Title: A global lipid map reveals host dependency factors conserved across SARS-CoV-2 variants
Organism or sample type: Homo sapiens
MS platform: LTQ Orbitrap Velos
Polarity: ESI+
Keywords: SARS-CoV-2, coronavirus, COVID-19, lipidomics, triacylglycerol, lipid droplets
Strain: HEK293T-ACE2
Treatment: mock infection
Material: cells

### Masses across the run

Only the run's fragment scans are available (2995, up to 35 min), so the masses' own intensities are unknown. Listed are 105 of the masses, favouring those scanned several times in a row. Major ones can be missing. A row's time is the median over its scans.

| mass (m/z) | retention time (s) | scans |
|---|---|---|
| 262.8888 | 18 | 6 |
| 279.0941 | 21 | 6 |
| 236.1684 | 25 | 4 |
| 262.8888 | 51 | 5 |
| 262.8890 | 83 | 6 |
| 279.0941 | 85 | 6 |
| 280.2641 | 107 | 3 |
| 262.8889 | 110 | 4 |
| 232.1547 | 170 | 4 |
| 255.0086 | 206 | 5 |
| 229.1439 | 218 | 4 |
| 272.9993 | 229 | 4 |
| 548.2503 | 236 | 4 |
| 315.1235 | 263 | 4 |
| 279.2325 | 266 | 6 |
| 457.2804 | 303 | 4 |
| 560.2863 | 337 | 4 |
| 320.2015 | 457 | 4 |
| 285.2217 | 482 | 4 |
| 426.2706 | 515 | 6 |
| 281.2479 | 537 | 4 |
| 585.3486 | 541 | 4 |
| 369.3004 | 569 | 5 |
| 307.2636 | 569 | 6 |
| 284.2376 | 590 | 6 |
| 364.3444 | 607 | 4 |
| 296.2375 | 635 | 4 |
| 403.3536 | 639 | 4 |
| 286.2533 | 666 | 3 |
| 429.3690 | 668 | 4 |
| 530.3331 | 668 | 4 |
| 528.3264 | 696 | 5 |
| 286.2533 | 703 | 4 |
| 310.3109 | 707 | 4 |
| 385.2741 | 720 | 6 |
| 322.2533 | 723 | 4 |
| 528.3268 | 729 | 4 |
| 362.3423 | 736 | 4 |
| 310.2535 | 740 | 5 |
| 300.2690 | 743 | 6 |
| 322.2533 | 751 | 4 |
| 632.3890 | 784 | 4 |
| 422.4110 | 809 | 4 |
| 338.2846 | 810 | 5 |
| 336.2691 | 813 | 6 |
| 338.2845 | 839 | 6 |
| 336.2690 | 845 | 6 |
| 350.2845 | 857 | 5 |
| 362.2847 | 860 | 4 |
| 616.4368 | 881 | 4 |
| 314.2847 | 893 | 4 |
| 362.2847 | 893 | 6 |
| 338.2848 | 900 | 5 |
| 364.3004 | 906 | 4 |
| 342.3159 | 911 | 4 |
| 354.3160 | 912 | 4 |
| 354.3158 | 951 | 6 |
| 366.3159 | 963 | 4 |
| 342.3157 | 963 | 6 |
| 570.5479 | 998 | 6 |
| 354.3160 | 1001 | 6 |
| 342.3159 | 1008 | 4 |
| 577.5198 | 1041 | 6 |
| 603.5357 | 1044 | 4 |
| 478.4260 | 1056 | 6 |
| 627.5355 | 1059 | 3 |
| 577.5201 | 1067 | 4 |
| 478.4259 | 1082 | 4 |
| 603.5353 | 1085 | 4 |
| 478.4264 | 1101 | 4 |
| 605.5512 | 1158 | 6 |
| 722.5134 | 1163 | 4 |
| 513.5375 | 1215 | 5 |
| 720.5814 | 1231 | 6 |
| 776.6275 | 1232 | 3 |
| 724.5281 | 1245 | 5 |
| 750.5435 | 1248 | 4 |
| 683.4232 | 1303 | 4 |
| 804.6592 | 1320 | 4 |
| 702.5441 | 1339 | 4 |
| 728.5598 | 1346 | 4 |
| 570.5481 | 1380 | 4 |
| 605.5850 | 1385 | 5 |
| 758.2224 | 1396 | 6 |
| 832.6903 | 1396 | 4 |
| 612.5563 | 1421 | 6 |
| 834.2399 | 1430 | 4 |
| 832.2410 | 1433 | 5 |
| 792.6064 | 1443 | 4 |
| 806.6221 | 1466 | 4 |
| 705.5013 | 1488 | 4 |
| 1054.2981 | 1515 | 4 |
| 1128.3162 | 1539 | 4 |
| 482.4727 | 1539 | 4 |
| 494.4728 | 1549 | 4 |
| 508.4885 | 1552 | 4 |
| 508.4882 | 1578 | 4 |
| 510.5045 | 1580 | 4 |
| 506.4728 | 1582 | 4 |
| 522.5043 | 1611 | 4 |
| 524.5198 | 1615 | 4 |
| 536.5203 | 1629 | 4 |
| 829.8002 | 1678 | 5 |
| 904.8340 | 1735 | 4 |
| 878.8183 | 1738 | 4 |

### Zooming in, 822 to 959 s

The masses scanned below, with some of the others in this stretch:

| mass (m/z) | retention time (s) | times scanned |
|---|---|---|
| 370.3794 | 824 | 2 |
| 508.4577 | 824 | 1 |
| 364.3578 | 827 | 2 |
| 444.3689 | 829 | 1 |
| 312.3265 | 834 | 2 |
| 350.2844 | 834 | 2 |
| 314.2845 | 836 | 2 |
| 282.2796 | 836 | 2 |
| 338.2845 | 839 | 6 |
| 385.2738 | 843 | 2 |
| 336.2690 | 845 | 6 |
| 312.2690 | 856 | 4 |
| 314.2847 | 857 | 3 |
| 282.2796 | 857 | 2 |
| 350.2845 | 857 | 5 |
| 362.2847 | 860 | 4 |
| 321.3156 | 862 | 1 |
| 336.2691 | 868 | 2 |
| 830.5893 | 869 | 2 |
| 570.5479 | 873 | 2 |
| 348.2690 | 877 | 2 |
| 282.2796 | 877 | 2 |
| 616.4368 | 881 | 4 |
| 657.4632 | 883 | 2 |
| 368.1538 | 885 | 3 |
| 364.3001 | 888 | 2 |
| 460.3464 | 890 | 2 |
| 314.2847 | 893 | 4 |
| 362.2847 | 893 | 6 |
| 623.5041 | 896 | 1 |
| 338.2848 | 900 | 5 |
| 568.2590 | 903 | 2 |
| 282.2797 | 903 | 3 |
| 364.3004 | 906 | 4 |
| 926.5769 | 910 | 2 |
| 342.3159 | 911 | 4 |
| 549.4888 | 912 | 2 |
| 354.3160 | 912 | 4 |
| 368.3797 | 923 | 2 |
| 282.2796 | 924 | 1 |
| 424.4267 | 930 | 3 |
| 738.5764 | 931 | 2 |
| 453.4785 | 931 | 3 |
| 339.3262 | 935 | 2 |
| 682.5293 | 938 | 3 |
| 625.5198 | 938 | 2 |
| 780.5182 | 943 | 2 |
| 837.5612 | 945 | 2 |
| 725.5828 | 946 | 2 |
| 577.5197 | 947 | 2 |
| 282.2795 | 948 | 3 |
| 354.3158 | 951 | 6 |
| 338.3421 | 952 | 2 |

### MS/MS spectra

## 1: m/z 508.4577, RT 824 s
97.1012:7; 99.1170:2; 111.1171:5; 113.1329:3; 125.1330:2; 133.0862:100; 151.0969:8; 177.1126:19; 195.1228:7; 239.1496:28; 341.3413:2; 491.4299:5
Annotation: Ion C28H62NO6+, likely [M+NH4]+ of C28H58O6; structure open. (p = 0.98). Class: Organooxygen compounds.
Ranked candidates for C28H58O6 [M+NH4]+: 2-[2-[2-[2-(2-octadecoxyethoxy)ethoxy]ethoxy]ethoxy]ethanol, CCCCCCCCCCCCCCCCCCOCCOCCOCCOCCOCCO 0.50 | CCCCCCCCCCCCCCCCCCC(O)COCCOCCOCCOCCO 0.03 | none of these 0.47
Fragment ions: 97.1012 C7H13+ | 111.1171 C8H15+ | 151.0969 C6H15O4+ | 195.1228 C8H19O5+ | 239.1496 C10H23O6+

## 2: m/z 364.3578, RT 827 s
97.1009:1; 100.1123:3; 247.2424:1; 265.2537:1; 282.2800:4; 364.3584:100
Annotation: Ion C24H46NO+, likely [M+H]+ of C24H45NO; structure open. (p = 0.89).
Fragment ions: 97.1009 C7H13+ | 100.1123 C6H14N+ | 247.2424 C18H31+ | 265.2537 C18H33O+ (C6H13N lost) | 282.2800 C18H36NO+ (C6H10 lost) | 364.3584 C24H46NO+ (precursor)

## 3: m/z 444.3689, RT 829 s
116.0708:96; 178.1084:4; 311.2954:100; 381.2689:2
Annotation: Ion C25H50NO5+, likely [M+H]+ of C25H49NO5; structure open. (p = 0.96).
Fragment ions: 116.0708 C5H10NO2+ | 311.2954 C20H39O2+

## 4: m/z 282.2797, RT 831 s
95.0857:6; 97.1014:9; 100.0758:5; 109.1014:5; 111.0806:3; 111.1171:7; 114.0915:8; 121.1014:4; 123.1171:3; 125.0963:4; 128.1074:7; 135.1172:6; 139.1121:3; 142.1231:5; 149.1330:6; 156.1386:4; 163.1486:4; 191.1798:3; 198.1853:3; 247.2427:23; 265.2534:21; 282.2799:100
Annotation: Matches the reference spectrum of FA 18:1 amide: C18H35NO, ion [M+H]+. Compound class: fatty acid amide.
Fragment ions: 95.0857 C7H11+ | 97.1014 C7H13+ | 100.0758 C5H10NO+ | 109.1014 C8H13+ | 111.0806 C7H11O+ | 111.1171 C8H15+ | 114.0915 C6H12NO+ | 121.1014 C9H13+ | 123.1171 C9H15+ | 125.0963 C8H13O+ | 128.1074 C7H14NO+ | 135.1172 C10H15+ | 139.1121 C9H15O+ | 142.1231 C8H16NO+ | 149.1330 C11H17+ | 156.1386 C9H18NO+ | 198.1853 C12H24NO+ (C6H12 lost) | 247.2427 C18H31+ (H2O + NH3 lost) | 265.2534 C18H33O+ (NH3 lost) | 282.2799 C18H36NO+ (precursor)

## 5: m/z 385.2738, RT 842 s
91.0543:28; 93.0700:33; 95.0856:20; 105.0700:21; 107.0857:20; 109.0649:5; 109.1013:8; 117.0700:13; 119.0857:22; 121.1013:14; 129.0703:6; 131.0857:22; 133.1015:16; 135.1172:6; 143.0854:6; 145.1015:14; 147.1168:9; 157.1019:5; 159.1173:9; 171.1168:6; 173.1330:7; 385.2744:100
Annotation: Composition C25H37O3+; not identified further. (p = 1.00).
Fragment ions: 91.0543 C7H7+ | 93.0700 C7H9+ | 95.0856 C7H11+ | 105.0700 C8H9+ | 107.0857 C8H11+ | 109.0649 C7H9O+ | 109.1013 C8H13+ | 117.0700 C9H9+ | 119.0857 C9H11+ | 121.1013 C9H13+ | 129.0703 C10H9+ | 131.0857 C10H11+ | 133.1015 C10H13+ | 135.1172 C10H15+ | 143.0854 C11H11+ | 145.1015 C11H13+ | 147.1168 C11H15+ | 157.1019 C12H13+ | 159.1173 C12H15+ | 171.1168 C13H15+ | 173.1330 C13H17+ | 385.2744 C25H37O3+ (precursor)

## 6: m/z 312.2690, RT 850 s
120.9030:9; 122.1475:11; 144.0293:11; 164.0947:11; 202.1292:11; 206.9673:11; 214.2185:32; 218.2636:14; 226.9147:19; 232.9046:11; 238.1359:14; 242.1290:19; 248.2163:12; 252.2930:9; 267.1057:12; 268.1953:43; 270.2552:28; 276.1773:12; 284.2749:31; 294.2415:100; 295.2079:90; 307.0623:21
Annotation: Precursor loses CO to 284.2749.

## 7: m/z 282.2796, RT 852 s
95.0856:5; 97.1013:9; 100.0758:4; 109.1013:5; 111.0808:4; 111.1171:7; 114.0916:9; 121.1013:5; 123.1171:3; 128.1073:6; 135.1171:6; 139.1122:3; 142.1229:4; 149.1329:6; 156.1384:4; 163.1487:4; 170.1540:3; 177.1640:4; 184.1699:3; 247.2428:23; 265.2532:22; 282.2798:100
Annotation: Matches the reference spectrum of FA 18:1 amide: C18H35NO, ion [M+H]+. Class: fatty acid amide.
Fragment ions: 95.0856 C7H11+ | 97.1013 C7H13+ | 100.0758 C5H10NO+ | 109.1013 C8H13+ | 111.0808 C7H11O+ | 111.1171 C8H15+ | 114.0916 C6H12NO+ | 121.1013 C9H13+ | 123.1171 C9H15+ | 128.1073 C7H14NO+ | 135.1171 C10H15+ | 139.1122 C9H15O+ | 142.1229 C8H16NO+ | 149.1329 C11H17+ | 156.1384 C9H18NO+ | 170.1540 C10H20NO+ | 184.1699 C11H22NO+ (C7H14 lost) | 247.2428 C18H31+ (H2O + NH3 lost) | 265.2532 C18H33O+ (NH3 lost) | 282.2798 C18H36NO+ (precursor)

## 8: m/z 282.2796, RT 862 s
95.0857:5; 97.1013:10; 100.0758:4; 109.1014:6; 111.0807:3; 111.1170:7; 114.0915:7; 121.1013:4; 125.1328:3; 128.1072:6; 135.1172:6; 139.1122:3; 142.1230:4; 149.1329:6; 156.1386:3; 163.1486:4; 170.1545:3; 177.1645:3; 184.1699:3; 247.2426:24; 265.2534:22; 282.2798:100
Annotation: Composition C18H36NO+; not identified further. (p = 1.00). Class: Fatty Acyls.
Fragment ions: 95.0857 C7H11+ | 97.1013 C7H13+ | 100.0758 C5H10NO+ | 109.1014 C8H13+ | 111.0807 C7H11O+ | 111.1170 C8H15+ | 114.0915 C6H12NO+ | 121.1013 C9H13+ | 125.1328 C9H17+ | 128.1072 C7H14NO+ | 135.1172 C10H15+ | 139.1122 C9H15O+ | 142.1230 C8H16NO+ | 149.1329 C11H17+ | 156.1386 C9H18NO+ | 170.1545 C10H20NO+ | 184.1699 C11H22NO+ (C7H14 lost) | 247.2426 C18H31+ (H2O + NH3 lost) | 265.2534 C18H33O+ (NH3 lost) | 282.2798 C18H36NO+ (precursor)

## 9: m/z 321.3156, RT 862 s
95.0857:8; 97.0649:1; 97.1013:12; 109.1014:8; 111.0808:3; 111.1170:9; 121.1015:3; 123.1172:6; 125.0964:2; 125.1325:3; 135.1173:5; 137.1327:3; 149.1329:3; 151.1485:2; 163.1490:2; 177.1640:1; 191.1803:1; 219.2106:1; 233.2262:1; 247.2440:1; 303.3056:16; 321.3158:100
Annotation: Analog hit: Lactobacillic acid | CCCCCCC1CC1CCCCCCCCCC(=O)O | [M+H-H2O]+ | delta +42.0470 | +C3H6. Ion formula C22H41O+.
Fragment ions: 95.0857 C7H11+ | 97.0649 C6H9O+ | 97.1013 C7H13+ | 109.1014 C8H13+ | 111.0808 C7H11O+ | 111.1170 C8H15+ | 121.1015 C9H13+ | 123.1172 C9H15+ | 125.0964 C8H13O+ | 125.1325 C9H17+ | 135.1173 C10H15+ | 137.1327 C10H17+ | 149.1329 C11H17+ | 151.1485 C11H19+ | 163.1490 C12H19+ | 177.1640 C13H21+ | 191.1803 C14H23+ | 219.2106 C16H27+ | 233.2262 C17H29+ (C5H12O lost) | 303.3056 C22H39+ (H2O lost) | 321.3158 C22H41O+ (precursor)

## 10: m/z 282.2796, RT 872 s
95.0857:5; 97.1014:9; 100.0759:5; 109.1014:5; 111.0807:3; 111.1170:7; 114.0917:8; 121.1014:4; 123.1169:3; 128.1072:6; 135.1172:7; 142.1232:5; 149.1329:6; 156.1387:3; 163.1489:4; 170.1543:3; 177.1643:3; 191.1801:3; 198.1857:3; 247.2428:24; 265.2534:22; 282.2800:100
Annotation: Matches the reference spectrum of FA 18:1 amide: C18H35NO, ion [M+H]+. (fatty acid amide).
Fragment ions: 95.0857 C7H11+ | 97.1014 C7H13+ | 100.0759 C5H10NO+ | 109.1014 C8H13+ | 111.0807 C7H11O+ | 111.1170 C8H15+ | 114.0917 C6H12NO+ | 121.1014 C9H13+ | 123.1169 C9H15+ | 128.1072 C7H14NO+ | 135.1172 C10H15+ | 142.1232 C8H16NO+ | 149.1329 C11H17+ | 156.1387 C9H18NO+ | 170.1543 C10H20NO+ | 198.1857 C12H24NO+ (C6H12 lost) | 247.2428 C18H31+ (H2O + NH3 lost) | 265.2534 C18H33O+ (NH3 lost) | 282.2800 C18H36NO+ (precursor)

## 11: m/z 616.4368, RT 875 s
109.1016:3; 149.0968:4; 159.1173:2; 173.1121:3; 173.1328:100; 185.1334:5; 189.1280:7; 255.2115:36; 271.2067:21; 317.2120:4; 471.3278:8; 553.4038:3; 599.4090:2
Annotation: Ion C40H58NO4+, likely [M+NH4]+ of C40H54O4; structure open. (p = 0.92). Class: Prenol lipids.
Fragment ions: 173.1328 C13H17+ | 185.1334 C14H17+ | 189.1280 C13H17O+ | 255.2115 C19H27+ | 271.2067 C19H27O+ | 471.3278 C33H43O2+

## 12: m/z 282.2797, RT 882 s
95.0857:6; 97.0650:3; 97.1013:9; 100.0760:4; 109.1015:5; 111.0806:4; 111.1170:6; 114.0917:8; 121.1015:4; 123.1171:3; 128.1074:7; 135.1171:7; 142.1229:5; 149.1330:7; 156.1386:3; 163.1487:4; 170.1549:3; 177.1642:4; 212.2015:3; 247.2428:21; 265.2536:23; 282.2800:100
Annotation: [M+H]+ of FA 18:1 amide, C18H35NO; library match, given at the level the spectrum supports. Belongs to fatty acid amide.
Fragment ions: 95.0857 C7H11+ | 97.0650 C6H9O+ | 97.1013 C7H13+ | 100.0760 C5H10NO+ | 109.1015 C8H13+ | 111.0806 C7H11O+ | 111.1170 C8H15+ | 114.0917 C6H12NO+ | 121.1015 C9H13+ | 123.1171 C9H15+ | 128.1074 C7H14NO+ | 135.1171 C10H15+ | 142.1229 C8H16NO+ | 149.1330 C11H17+ | 156.1386 C9H18NO+ | 170.1549 C10H20NO+ | 212.2015 C13H26NO+ (C5H10 lost) | 247.2428 C18H31+ (H2O + NH3 lost) | 265.2536 C18H33O+ (NH3 lost) | 282.2800 C18H36NO+ (precursor)

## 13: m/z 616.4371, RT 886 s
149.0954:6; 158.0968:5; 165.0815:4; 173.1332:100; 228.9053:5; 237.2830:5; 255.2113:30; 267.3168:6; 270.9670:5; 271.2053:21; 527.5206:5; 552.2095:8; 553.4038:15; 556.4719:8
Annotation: Ion C40H58NO4+, likely [M+NH4]+ of C40H54O4; structure open. (p = 0.90). Class: Prenol lipids.
Fragment ions: 158.0968 C11H12N+ | 173.1332 C13H17+ | 255.2113 C19H27+ | 271.2053 C19H27O+ | 553.4038 C39H53O2+ (CH5NO2 lost)

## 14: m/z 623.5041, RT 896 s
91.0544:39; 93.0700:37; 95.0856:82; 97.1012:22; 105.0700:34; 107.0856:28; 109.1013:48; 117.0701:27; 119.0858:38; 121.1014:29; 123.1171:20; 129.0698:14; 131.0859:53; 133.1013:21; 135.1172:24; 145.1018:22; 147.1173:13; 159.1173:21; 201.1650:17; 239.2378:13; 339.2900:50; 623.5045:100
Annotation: Ion C41H67O4+, likely [M+H-H2O]+ of C41H68O5; structure open. (p = 0.94). Class: Glycerolipids.
Fragment ions: 91.0544 C7H7+ | 93.0700 C7H9+ | 95.0856 C7H11+ | 97.1012 C7H13+ | 105.0700 C8H9+ | 107.0856 C8H11+ | 109.1013 C8H13+ | 117.0701 C9H9+ | 119.0858 C9H11+ | 121.1014 C9H13+ | 123.1171 C9H15+ | 129.0698 C10H9+ | 131.0859 C10H11+ | 133.1013 C10H13+ | 135.1172 C10H15+ | 145.1018 C11H13+ | 147.1173 C11H15+ | 159.1173 C12H15+ | 201.1650 C15H21+ | 239.2378 C16H31O+ | 339.2900 C21H39O3+ | 623.5045 C41H67O4+ (precursor)

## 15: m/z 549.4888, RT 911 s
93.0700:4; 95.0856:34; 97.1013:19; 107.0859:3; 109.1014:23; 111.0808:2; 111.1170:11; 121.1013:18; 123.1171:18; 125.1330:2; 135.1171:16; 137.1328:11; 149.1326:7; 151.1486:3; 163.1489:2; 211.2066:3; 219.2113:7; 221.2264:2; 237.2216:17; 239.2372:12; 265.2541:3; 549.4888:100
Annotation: Ion C35H65O4+, likely [M+H-H2O]+ of C35H66O5; structure open. (p = 0.92). Class: Glycerolipids.
Fragment ions: 93.0700 C7H9+ | 95.0856 C7H11+ | 97.1013 C7H13+ | 107.0859 C8H11+ | 109.1014 C8H13+ | 111.0808 C7H11O+ | 111.1170 C8H15+ | 121.1013 C9H13+ | 123.1171 C9H15+ | 125.1330 C9H17+ | 135.1171 C10H15+ | 137.1328 C10H17+ | 149.1326 C11H17+ | 151.1486 C11H19+ | 163.1489 C12H19+ | 211.2066 C14H27O+ | 219.2113 C16H27+ | 221.2264 C16H29+ | 237.2216 C16H29O+ | 239.2372 C16H31O+ | 265.2541 C18H33O+ | 549.4888 C35H65O4+ (precursor)

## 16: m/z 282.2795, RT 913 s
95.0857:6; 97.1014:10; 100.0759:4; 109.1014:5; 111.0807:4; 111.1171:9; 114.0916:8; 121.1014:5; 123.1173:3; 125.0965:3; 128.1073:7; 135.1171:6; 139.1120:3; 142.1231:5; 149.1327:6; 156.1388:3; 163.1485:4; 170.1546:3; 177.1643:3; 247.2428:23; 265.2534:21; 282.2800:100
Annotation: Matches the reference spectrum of FA 18:1 amide: C18H35NO, ion [M+H]+. Compound class: fatty acid amide.
Fragment ions: 95.0857 C7H11+ | 97.1014 C7H13+ | 100.0759 C5H10NO+ | 109.1014 C8H13+ | 111.0807 C7H11O+ | 111.1171 C8H15+ | 114.0916 C6H12NO+ | 121.1014 C9H13+ | 123.1173 C9H15+ | 125.0965 C8H13O+ | 128.1073 C7H14NO+ | 135.1171 C10H15+ | 139.1120 C9H15O+ | 142.1231 C8H16NO+ | 149.1327 C11H17+ | 156.1388 C9H18NO+ | 170.1546 C10H20NO+ | 247.2428 C18H31+ (H2O + NH3 lost) | 265.2534 C18H33O+ (NH3 lost) | 282.2800 C18H36NO+ (precursor)

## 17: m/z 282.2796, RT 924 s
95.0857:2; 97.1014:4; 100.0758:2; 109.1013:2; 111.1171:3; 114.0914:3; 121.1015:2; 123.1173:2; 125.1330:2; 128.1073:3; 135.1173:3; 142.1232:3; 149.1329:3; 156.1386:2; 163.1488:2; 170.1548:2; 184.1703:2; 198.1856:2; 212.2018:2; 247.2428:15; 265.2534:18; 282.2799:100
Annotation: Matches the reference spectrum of FA 18:1 amide: C18H35NO, ion [M+H]+. Belongs to fatty acid amide.
Fragment ions: 95.0857 C7H11+ | 97.1014 C7H13+ | 100.0758 C5H10NO+ | 109.1013 C8H13+ | 111.1171 C8H15+ | 114.0914 C6H12NO+ | 121.1015 C9H13+ | 123.1173 C9H15+ | 125.1330 C9H17+ | 128.1073 C7H14NO+ | 135.1173 C10H15+ | 142.1232 C8H16NO+ | 149.1329 C11H17+ | 156.1386 C9H18NO+ | 170.1548 C10H20NO+ | 184.1703 C11H22NO+ (C7H14 lost) | 198.1856 C12H24NO+ (C6H12 lost) | 212.2018 C13H26NO+ (C5H10 lost) | 247.2428 C18H31+ (H2O + NH3 lost) | 265.2534 C18H33O+ (NH3 lost) | 282.2799 C18H36NO+ (precursor)

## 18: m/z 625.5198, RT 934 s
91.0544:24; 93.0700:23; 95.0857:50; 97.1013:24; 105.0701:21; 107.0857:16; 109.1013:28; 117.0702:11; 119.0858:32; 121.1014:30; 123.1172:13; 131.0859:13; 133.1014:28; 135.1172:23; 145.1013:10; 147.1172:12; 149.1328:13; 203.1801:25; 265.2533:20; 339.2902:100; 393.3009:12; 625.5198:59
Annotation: Ion C41H69O4+, likely [M+H-H2O]+ of C41H70O5; structure open. (p = 0.98). Class: Glycerolipids.
Fragment ions: 91.0544 C7H7+ | 93.0700 C7H9+ | 95.0857 C7H11+ | 97.1013 C7H13+ | 105.0701 C8H9+ | 107.0857 C8H11+ | 109.1013 C8H13+ | 117.0702 C9H9+ | 119.0858 C9H11+ | 121.1014 C9H13+ | 123.1172 C9H15+ | 131.0859 C10H11+ | 133.1014 C10H13+ | 135.1172 C10H15+ | 145.1013 C11H13+ | 147.1172 C11H15+ | 149.1328 C11H17+ | 203.1801 C15H23+ | 265.2533 C18H33O+ | 339.2902 C21H39O3+ | 393.3009 C24H41O4+ | 625.5198 C41H69O4+ (precursor)

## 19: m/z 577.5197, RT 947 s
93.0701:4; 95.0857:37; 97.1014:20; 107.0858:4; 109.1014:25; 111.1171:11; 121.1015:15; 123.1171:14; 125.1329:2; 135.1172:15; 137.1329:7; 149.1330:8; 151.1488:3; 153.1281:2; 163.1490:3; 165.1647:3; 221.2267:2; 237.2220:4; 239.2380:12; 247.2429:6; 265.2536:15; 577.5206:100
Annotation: Composition C37H69O4+; not identified further. (p = 1.00). Class: Glycerolipids.
Fragment ions: 93.0701 C7H9+ | 95.0857 C7H11+ | 97.1014 C7H13+ | 107.0858 C8H11+ | 109.1014 C8H13+ | 111.1171 C8H15+ | 121.1015 C9H13+ | 123.1171 C9H15+ | 125.1329 C9H17+ | 135.1172 C10H15+ | 137.1329 C10H17+ | 149.1330 C11H17+ | 151.1488 C11H19+ | 153.1281 C10H17O+ | 163.1490 C12H19+ | 165.1647 C12H21+ | 221.2267 C16H29+ | 237.2220 C16H29O+ | 239.2380 C16H31O+ | 247.2429 C18H31+ | 265.2536 C18H33O+ | 577.5206 C37H69O4+ (precursor)

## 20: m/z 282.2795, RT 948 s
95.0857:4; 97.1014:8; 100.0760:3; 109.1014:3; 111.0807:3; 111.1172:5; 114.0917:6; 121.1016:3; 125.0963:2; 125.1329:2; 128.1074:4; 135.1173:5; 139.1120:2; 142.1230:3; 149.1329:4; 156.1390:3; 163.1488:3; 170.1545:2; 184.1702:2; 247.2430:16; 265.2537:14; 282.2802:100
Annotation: FA 18:1 amide, C18H35NO, [M+H]+ (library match). Double-bond position and branching are not determined. (fatty acid amide).
Fragment ions: 95.0857 C7H11+ | 97.1014 C7H13+ | 100.0760 C5H10NO+ | 109.1014 C8H13+ | 111.0807 C7H11O+ | 111.1172 C8H15+ | 114.0917 C6H12NO+ | 121.1016 C9H13+ | 125.0963 C8H13O+ | 125.1329 C9H17+ | 128.1074 C7H14NO+ | 135.1173 C10H15+ | 139.1120 C9H15O+ | 142.1230 C8H16NO+ | 149.1329 C11H17+ | 156.1390 C9H18NO+ | 170.1545 C10H20NO+ | 184.1702 C11H22NO+ (C7H14 lost) | 247.2430 C18H31+ (H2O + NH3 lost) | 265.2537 C18H33O+ (NH3 lost) | 282.2802 C18H36NO+ (precursor)

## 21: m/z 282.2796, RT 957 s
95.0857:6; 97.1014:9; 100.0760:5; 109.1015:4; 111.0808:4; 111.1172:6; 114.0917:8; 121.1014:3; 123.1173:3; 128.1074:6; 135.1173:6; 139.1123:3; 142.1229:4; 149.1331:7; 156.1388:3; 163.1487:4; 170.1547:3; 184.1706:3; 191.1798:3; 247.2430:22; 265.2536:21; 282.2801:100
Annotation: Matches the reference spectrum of FA 18:1 amide: C18H35NO, ion [M+H]+. Class: fatty acid amide.
Fragment ions: 95.0857 C7H11+ | 97.1014 C7H13+ | 100.0760 C5H10NO+ | 109.1015 C8H13+ | 111.0808 C7H11O+ | 111.1172 C8H15+ | 114.0917 C6H12NO+ | 121.1014 C9H13+ | 123.1173 C9H15+ | 128.1074 C7H14NO+ | 135.1173 C10H15+ | 139.1123 C9H15O+ | 142.1229 C8H16NO+ | 149.1331 C11H17+ | 156.1388 C9H18NO+ | 170.1547 C10H20NO+ | 184.1706 C11H22NO+ (C7H14 lost) | 247.2430 C18H31+ (H2O + NH3 lost) | 265.2536 C18H33O+ (NH3 lost) | 282.2801 C18H36NO+ (precursor)

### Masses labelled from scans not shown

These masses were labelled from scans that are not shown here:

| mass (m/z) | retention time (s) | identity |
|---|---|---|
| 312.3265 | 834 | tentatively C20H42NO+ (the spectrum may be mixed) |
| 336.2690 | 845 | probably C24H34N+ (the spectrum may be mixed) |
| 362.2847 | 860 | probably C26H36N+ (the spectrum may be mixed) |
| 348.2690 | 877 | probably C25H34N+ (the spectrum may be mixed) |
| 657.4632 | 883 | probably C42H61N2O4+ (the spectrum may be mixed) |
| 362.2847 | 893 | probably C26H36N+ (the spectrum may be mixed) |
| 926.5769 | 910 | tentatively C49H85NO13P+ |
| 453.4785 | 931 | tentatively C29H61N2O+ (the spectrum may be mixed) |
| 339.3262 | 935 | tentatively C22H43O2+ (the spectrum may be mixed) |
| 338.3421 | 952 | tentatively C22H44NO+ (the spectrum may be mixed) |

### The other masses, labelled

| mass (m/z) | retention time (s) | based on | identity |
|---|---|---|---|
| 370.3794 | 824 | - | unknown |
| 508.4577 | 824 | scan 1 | probably C28H58O6 [M+NH4]+ |
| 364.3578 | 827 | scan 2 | probably C24H45NO [M+H]+ |
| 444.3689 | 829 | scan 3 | probably C25H49NO5 [M+H]+ |
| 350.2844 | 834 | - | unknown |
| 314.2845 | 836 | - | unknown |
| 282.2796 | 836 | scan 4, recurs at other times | putatively FA 18:1 amide, C18H35NO [M+H]+, usually a lab contaminant (perhaps background, or a peak's tail) |
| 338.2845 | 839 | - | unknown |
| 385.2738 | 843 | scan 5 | C25H37O3+ |
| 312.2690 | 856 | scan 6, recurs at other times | unknown (perhaps background, or a peak's tail) |
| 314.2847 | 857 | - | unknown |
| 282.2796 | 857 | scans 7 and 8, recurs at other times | putatively FA 18:1 amide, C18H35NO [M+H]+, usually a lab contaminant (perhaps background, or a peak's tail) |
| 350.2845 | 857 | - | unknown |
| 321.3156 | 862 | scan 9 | C22H41O+ |
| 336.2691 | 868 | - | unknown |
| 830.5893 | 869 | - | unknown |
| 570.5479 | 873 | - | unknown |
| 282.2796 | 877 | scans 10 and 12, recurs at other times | putatively FA 18:1 amide, C18H35NO [M+H]+, usually a lab contaminant (perhaps background, or a peak's tail) |
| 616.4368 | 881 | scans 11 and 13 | probably C40H54O4 [M+NH4]+ |
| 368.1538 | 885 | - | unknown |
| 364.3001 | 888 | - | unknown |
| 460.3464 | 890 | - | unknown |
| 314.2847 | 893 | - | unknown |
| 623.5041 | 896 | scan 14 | probably C41H68O5 [M+H-H2O]+ |
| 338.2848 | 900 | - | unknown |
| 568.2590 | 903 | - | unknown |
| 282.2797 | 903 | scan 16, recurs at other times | putatively FA 18:1 amide, C18H35NO [M+H]+, usually a lab contaminant (perhaps background, or a peak's tail) |
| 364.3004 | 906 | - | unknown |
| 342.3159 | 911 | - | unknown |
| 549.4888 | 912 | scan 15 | probably C35H66O5 [M+H-H2O]+ |
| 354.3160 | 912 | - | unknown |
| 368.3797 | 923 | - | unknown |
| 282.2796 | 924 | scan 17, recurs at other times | putatively FA 18:1 amide, C18H35NO [M+H]+, usually a lab contaminant (perhaps background, or a peak's tail) |
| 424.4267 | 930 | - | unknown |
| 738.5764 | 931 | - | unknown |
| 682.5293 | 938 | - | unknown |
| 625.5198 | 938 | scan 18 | probably C41H70O5 [M+H-H2O]+ |
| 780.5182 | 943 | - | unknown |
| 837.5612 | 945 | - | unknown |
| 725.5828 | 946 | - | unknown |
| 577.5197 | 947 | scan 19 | C37H69O4+ |
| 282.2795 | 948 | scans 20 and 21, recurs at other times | putatively FA 18:1 amide, C18H35NO [M+H]+, usually a lab contaminant (perhaps background, or a peak's tail) |
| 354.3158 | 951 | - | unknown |